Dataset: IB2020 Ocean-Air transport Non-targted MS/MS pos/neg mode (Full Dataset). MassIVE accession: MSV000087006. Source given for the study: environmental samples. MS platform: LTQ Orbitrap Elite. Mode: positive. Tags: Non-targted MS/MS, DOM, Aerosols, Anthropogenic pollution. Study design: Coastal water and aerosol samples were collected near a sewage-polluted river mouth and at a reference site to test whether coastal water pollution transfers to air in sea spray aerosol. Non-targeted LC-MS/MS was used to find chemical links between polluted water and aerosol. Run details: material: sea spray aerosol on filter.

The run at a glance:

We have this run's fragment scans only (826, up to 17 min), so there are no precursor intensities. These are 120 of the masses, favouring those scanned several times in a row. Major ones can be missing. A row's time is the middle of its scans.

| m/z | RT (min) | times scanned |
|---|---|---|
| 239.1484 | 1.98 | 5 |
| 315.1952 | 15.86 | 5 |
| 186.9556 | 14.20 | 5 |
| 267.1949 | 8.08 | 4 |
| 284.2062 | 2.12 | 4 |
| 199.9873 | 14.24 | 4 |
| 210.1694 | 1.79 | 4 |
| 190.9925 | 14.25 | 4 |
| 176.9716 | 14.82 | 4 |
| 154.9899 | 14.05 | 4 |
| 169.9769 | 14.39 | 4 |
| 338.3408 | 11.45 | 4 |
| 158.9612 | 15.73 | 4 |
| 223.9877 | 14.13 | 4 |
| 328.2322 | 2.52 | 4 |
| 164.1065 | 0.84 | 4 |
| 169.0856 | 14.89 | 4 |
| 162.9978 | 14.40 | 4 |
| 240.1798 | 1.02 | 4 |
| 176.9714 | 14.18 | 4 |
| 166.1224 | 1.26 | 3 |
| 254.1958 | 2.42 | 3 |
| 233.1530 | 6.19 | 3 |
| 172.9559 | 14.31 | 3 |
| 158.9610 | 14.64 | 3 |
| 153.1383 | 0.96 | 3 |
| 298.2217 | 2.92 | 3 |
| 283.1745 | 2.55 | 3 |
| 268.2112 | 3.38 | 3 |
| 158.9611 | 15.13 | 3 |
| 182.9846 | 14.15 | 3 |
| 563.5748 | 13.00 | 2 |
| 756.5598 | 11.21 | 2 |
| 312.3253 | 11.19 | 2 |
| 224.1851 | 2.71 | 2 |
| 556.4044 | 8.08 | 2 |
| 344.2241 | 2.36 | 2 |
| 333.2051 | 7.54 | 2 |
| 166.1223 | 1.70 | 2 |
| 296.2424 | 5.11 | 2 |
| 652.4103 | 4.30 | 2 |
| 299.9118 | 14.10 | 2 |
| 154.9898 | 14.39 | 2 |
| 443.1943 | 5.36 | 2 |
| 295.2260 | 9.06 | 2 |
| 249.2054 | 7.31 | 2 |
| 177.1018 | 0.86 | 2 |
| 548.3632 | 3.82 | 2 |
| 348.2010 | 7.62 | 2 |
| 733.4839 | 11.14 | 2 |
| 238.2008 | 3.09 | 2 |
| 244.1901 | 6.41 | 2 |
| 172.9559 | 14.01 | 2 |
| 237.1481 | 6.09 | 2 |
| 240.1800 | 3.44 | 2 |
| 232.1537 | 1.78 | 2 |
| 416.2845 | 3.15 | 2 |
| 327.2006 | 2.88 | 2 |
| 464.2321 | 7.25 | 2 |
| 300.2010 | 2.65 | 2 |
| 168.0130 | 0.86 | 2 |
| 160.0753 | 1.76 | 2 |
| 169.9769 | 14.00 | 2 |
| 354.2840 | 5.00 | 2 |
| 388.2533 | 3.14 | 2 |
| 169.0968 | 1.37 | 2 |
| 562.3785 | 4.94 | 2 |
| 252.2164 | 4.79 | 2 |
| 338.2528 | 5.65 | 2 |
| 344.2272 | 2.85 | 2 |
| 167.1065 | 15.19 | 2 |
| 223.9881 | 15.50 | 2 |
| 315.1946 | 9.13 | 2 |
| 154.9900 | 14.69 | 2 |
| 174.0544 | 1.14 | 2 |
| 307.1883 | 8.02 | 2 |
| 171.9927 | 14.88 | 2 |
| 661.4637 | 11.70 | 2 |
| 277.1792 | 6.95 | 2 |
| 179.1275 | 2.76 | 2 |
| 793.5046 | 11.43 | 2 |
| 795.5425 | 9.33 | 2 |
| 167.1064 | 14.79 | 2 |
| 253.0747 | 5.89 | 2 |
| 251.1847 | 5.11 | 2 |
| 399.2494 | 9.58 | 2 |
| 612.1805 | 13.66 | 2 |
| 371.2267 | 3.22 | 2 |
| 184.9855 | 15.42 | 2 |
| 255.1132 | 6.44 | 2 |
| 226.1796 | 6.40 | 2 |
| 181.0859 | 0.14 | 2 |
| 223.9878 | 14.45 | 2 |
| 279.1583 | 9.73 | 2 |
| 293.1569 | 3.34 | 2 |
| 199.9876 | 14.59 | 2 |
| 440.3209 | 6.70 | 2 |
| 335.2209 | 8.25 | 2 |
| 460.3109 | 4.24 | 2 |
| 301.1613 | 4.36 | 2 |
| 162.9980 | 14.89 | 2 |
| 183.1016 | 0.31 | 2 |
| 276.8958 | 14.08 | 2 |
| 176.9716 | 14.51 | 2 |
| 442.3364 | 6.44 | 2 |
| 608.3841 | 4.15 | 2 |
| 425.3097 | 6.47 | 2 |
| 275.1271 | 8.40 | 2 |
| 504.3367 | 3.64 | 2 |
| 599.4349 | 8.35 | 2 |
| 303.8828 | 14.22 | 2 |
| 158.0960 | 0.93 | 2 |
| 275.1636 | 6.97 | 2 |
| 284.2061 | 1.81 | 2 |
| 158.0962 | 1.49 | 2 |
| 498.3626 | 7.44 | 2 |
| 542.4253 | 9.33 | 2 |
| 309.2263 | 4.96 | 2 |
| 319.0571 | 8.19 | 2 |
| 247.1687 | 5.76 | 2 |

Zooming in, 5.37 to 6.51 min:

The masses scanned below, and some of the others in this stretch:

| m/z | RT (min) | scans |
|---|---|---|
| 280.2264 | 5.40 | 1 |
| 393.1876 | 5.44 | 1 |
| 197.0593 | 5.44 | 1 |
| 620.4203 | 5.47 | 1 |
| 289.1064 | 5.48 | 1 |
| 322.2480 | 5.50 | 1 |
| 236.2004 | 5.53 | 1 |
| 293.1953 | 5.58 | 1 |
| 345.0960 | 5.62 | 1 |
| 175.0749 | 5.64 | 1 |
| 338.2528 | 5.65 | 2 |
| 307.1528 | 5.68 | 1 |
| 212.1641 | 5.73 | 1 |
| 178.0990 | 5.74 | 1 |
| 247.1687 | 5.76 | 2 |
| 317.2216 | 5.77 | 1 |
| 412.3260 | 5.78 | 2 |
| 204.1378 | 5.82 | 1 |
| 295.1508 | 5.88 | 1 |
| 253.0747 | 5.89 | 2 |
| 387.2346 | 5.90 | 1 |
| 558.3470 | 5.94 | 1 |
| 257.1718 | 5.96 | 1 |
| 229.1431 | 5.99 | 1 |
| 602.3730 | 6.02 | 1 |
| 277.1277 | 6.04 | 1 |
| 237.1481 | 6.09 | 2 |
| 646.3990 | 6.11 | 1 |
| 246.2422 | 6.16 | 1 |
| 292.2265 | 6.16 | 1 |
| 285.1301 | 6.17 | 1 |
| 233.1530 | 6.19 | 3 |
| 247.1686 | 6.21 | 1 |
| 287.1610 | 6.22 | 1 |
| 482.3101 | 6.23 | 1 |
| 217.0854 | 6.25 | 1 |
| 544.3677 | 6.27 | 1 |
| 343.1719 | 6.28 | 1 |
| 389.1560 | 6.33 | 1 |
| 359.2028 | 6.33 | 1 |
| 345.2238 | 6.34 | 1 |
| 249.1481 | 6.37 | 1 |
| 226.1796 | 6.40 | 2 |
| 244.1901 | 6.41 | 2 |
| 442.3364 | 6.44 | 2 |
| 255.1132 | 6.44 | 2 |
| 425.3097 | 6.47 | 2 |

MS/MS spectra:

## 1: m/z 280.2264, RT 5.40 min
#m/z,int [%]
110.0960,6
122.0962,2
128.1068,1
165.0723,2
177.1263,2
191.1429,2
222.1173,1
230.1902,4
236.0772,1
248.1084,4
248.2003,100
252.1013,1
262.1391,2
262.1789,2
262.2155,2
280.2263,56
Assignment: C17H30NO2+; most likely C17H29NO2 as [M+H]+. No structure assigned.

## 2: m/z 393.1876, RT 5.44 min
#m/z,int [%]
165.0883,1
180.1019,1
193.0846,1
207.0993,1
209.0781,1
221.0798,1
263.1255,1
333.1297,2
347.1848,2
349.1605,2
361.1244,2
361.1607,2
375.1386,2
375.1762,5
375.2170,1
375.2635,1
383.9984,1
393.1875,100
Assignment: Assigned ions: 375.1762 C19H28NaO6+, 333.1297 C16H22NaO6+. Best ion formula, uncertain: C19H30NaO7+.

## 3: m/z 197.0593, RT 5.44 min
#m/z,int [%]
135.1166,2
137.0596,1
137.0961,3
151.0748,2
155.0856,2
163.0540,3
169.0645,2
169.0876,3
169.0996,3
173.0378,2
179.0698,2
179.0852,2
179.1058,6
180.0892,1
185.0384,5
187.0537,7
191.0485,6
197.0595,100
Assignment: Best ion formula, uncertain: C13H9O2+. May be an in-source fragment.

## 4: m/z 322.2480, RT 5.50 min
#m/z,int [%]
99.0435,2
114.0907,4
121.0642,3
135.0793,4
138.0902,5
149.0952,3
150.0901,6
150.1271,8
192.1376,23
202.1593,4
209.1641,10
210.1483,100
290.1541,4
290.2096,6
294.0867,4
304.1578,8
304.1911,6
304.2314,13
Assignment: Candidate ion formulas, none certain: C18H32N3O2+ 0.47. Fragments with one fitting formula: 150.1271 C10H16N+.

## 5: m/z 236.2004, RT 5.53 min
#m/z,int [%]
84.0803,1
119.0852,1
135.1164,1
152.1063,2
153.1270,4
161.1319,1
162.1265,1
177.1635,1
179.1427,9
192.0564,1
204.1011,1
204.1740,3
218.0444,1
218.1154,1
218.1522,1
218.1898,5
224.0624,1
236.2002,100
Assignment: Peaks explained: 218.1898 C15H24N+, 204.1740 C14H22N+, 179.1427 C12H19O+, 153.1270 C10H17O+. The ion is C15H26NO+.

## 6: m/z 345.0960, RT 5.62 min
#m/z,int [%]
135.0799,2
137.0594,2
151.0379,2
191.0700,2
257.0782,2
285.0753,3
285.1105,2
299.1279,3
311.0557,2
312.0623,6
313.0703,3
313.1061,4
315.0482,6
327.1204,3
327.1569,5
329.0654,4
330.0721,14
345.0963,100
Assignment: C18H17O7+; most likely C18H16O7 as [M+H]+. No structure assigned.

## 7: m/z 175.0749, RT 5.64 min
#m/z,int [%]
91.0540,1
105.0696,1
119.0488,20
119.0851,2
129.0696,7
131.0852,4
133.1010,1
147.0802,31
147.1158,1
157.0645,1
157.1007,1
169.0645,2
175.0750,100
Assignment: The ion is C11H11O2+.

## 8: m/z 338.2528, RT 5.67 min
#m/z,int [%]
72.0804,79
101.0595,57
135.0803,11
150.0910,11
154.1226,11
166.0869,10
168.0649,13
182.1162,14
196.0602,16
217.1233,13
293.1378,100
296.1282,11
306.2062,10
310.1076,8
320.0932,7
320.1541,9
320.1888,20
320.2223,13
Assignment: Best ion formula, uncertain: C16H36NO6+. Another ion of the same compound would help confirm this.

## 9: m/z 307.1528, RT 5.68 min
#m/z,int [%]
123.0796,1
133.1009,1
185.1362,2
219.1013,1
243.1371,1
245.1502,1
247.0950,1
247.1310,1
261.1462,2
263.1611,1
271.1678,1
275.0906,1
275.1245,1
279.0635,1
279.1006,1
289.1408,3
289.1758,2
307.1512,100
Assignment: Losses from the precursor: CH2O2 to 261.1462, C2H4O2 to 247.1310, CH2O2 + H2O to 243.1371. Fragments with one fitting formula: 133.1009 C10H13+, 123.0796 C8H11O+.

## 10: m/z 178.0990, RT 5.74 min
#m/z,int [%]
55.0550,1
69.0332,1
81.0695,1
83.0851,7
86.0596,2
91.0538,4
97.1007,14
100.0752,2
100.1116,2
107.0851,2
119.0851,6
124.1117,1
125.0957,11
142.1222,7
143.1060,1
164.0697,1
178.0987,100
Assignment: Tentatively 8-chlorooctanamide, NC(=O)CCCCCCCCl (C8H16ClNO, [M+H]+).
Ranked candidates for C8H16ClNO [M+H]+: 8-chlorooctanamide, NC(=O)CCCCCCCCl, p=0.62; something else, p=0.38

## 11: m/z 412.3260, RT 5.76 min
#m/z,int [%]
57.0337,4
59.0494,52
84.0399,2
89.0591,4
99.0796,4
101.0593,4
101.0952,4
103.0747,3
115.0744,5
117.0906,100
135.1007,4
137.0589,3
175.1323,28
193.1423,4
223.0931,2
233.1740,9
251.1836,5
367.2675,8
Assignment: Fragments: 367.2675 C18H39O7+, 251.1836 C12H27O5+, 175.1323 C9H19O3+, 117.0906 C6H13O2+, 115.0744 C6H11O2+, 59.0494 C3H7O+. C20H46NO7+; most likely C20H42O7 as [M+NH4]+. No structure assigned. Likely class: Organooxygen compounds.
Ranked candidates for C20H42O7 [M+NH4]+: CCOC(C)COC(C)COC(C)COC(C)COC(C)COC(C)CO, p=0.24; CCOCC(C)OCC(C)OCC(C)OCC(C)OCC(C)OCC(C)O, p=0.20; something else, p=0.56

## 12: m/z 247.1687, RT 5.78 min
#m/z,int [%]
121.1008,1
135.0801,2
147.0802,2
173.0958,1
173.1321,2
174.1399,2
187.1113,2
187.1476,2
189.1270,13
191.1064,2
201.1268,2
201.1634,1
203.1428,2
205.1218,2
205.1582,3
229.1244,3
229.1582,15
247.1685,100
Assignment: Assigned product ions: 229.1582 C16H21O+, 205.1582 C14H21O+, 189.1270 C13H17O+, 187.1113 C13H15O+. The ion is C16H23O2+.

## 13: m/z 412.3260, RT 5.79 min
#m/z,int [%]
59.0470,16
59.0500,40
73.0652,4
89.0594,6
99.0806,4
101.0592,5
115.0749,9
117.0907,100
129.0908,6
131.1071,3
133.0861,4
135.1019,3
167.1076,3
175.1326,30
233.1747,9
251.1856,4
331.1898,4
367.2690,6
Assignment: Fragment formulas: 175.1326 C9H19O3+, 129.0908 C7H13O2+, 117.0907 C6H13O2+, 115.0749 C6H11O2+, 89.0594 C4H9O2+, 59.0500 C3H7O+. C20H46NO7+; most likely C20H42O7 as [M+NH4]+. No structure assigned. Likely class: Organooxygen compounds.
Ranked candidates for C20H42O7 [M+NH4]+: CCOC(C)COC(C)COC(C)COC(C)COC(C)COC(C)CO, p=0.34; CCOCC(C)OCC(C)OCC(C)OCC(C)OCC(C)OCC(C)O, p=0.25; something else, p=0.41

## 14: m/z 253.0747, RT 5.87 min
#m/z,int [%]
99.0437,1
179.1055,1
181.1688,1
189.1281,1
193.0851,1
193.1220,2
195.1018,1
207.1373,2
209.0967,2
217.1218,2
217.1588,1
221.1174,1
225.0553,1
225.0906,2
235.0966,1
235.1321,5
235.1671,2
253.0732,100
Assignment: Fragments with one fitting formula: 99.0437 C5H7O2+.

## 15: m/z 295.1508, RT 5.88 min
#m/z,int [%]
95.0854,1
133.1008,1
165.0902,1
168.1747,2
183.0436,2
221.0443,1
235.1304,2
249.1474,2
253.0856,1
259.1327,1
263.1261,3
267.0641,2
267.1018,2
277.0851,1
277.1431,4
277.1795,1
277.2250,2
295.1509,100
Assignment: Best ion formula, uncertain: C14H24NaO5+. This scan alone may not settle the call.

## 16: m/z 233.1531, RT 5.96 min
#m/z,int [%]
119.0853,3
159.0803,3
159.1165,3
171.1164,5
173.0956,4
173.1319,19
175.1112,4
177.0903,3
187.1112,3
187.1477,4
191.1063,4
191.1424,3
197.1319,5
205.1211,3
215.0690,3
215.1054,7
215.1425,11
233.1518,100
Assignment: Assigned product ions: 215.1425 C15H19O+, 197.1319 C15H17+, 173.1319 C13H17+. The ion is C15H21O2+.

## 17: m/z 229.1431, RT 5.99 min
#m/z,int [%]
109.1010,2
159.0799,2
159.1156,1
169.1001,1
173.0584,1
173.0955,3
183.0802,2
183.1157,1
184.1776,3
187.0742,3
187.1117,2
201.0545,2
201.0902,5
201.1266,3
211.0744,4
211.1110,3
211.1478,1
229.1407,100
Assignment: Fragments with one fitting formula: 109.1010 C8H13+.

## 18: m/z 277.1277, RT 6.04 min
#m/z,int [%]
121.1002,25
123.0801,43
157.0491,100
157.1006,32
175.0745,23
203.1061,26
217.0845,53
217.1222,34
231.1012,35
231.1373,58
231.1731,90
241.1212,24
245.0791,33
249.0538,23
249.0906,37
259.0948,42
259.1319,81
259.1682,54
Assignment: Best ion formula, uncertain: C12H21O7+. This scan alone may not settle the call.

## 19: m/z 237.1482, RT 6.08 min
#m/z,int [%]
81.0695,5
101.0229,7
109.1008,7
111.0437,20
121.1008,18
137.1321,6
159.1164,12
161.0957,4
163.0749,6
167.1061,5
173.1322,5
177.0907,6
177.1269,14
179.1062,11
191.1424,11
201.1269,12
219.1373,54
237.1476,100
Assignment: Peaks explained: 219.1373 C14H19O2+, 121.1008 C9H13+, 111.0437 C6H7O2+. C14H21O3+; most likely C14H20O3 as [M+H]+. No structure assigned.

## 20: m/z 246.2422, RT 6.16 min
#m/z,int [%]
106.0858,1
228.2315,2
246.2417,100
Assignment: The ion is C14H32NO2+. Likely class: Fatty Acyls.

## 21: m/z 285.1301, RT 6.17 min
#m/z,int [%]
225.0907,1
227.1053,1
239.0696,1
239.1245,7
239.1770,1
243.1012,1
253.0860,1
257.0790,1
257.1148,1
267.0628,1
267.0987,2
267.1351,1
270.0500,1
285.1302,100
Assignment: Best ion formula, uncertain: C12H22NaO6+.

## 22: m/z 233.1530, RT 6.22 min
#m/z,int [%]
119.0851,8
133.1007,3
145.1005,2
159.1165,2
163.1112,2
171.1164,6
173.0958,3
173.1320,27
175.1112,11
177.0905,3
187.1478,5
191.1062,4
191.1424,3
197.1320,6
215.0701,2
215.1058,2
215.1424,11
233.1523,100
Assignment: The ion is C15H21O2+.

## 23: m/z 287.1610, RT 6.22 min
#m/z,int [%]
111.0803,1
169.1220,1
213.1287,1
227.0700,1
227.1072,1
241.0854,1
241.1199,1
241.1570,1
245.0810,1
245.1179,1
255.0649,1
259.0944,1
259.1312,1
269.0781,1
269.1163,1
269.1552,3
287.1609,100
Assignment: Losses from the precursor: C2H6O to 241.1199. Fragments with one fitting formula: 169.1220 C10H17O2+, 111.0803 C7H11O+.

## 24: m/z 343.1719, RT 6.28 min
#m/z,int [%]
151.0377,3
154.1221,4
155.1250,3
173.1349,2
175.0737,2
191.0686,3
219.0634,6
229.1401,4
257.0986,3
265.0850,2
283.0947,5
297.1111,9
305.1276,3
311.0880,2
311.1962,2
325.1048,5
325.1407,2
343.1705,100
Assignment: Best ion formula, uncertain: C15H28NaO7+. Another ion of the same compound would help confirm this.

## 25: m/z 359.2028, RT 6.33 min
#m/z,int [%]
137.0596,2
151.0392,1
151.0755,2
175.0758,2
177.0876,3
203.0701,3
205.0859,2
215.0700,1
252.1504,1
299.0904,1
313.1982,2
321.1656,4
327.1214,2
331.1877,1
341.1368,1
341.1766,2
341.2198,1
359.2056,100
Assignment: Losses from the precursor: CH2O2 to 313.1982. Fragments with one fitting formula: 137.0596 C8H9O2+.

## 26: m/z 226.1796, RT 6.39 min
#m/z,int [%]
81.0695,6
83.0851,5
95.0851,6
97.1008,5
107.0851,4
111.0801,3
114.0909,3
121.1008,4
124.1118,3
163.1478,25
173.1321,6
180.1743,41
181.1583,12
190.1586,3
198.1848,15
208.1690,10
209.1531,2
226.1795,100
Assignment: Peaks explained: 198.1848 C12H24NO+, 180.1743 C12H22N+, 163.1478 C12H19+. The ion is C13H24NO2+.

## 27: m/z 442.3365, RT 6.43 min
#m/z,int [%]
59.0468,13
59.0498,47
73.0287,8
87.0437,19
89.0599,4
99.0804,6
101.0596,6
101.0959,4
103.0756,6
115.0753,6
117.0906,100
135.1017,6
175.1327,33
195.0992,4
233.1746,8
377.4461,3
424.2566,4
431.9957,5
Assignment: Assigned ions: 175.1327 C9H19O3+, 117.0906 C6H13O2+, 59.0498 C3H7O+. [M+NH4]+ of C21H44O8; probably PPG (7), CC(O)COC(C)COC(C)COC(C)COC(C)COC(C)COC(C)CO or a near isomer. Likely class: Organooxygen compounds.
Ranked candidates for C21H44O8 [M+NH4]+: PPG (7), CC(O)COC(C)COC(C)COC(C)COC(C)COC(C)COC(C)CO, p=0.49; CC(O)COCC(C)OCC(C)OCC(C)OCC(C)OCC(C)OCC(C)O, p=0.06; something else, p=0.45

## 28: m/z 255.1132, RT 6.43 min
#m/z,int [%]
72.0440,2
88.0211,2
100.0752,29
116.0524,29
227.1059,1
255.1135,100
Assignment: Peaks explained: 116.0524 C5H10NS+, 100.0752 C5H10NO+, 72.0440 C3H6NO+. Tentatively diethylcarbamothioyl N,N-diethylcarbamate, CCN(CC)C(=O)OC(=S)N(CC)CC (C10H20N2O2S, [M+Na]+).

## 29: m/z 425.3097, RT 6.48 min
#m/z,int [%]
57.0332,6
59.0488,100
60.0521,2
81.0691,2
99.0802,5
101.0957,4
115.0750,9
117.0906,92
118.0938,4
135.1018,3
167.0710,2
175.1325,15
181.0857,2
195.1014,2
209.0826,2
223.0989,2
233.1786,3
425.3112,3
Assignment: Appears at about the same time as scan 27, and together they fit one molecule, C21H44O8, as [M+NH4]+ there and [M+H]+ here. [M+H]+, C21H44O8, CC(O)COC(C)COC(C)COC(C)COC(C)COC(C)COC(C)CO, PPG (7) [level 2]. Belongs to Organooxygen compounds.

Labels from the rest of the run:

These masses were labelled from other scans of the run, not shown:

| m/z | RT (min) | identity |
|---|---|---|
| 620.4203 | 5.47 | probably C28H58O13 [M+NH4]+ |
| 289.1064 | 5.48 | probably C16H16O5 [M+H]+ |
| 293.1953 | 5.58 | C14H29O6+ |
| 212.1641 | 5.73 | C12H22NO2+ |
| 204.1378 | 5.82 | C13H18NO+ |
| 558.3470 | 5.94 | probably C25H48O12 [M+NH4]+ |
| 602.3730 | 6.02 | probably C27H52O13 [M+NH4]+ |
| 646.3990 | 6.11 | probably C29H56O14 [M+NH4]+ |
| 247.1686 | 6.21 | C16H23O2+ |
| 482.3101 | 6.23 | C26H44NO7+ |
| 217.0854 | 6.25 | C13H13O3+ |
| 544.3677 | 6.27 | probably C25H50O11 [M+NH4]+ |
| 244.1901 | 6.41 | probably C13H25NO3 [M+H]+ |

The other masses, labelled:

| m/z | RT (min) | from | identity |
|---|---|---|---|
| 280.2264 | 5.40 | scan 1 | probably C17H29NO2 [M+H]+ |
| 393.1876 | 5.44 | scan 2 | tentatively C19H30NaO7+ |
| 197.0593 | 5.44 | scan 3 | tentatively C13H9O2+ |
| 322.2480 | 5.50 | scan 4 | unlabelled |
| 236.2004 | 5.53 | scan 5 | C15H26NO+ |
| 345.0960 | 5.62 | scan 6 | probably C18H16O7 [M+H]+ |
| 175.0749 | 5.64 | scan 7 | C11H11O2+ |
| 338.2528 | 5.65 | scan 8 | tentatively C16H36NO6+ |
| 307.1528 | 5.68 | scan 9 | unlabelled |
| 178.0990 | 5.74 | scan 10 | tentatively 8-chlorooctanamide, C8H16ClNO [M+H]+ |
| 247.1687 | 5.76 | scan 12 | C16H23O2+ |
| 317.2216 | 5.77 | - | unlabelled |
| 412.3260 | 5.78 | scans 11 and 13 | probably C20H42O7 [M+NH4]+ |
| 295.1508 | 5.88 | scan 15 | tentatively C14H24NaO5+ |
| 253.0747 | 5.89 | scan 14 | unlabelled |
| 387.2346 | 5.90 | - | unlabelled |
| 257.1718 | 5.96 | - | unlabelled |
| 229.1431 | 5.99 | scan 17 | unlabelled |
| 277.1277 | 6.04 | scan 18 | tentatively C12H21O7+ |
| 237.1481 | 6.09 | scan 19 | probably C14H20O3 [M+H]+ |
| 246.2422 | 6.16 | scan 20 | C14H32NO2+ |
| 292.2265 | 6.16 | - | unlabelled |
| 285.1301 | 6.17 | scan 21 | tentatively C12H22NaO6+ |
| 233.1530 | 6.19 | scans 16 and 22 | C15H21O2+ |
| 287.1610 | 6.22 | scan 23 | unlabelled |
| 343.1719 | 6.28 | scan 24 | tentatively C15H28NaO7+ |
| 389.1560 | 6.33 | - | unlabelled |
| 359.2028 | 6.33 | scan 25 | unlabelled |
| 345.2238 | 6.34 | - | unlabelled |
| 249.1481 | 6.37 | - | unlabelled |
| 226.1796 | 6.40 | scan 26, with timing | probably [M+H-H2O]+ of the molecule that gives 244.1901 (C13H25NO3) |
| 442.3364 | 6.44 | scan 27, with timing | probably [M+NH4]+ of the molecule that gives 425.3097 (putatively PPG (7)), usually a lab contaminant |
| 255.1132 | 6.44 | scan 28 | tentatively diethylcarbamothioyl N,N-diethylcarbamate, C10H20N2O2S [M+Na]+ |
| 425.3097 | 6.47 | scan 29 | putatively PPG (7), C21H44O8 [M+H]+, usually a lab contaminant |

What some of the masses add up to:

- At 6.41 min, 2 masses probably come from one molecule, C13H25NO3: 244.1901 [M+H]+ and 226.1796 [M+H-H2O]+.
- At 6.47 min, 2 masses probably come from one molecule, putatively PPG (7) (C21H44O8), usually a lab contaminant: 425.3097 [M+H]+ and 442.3364 [M+NH4]+.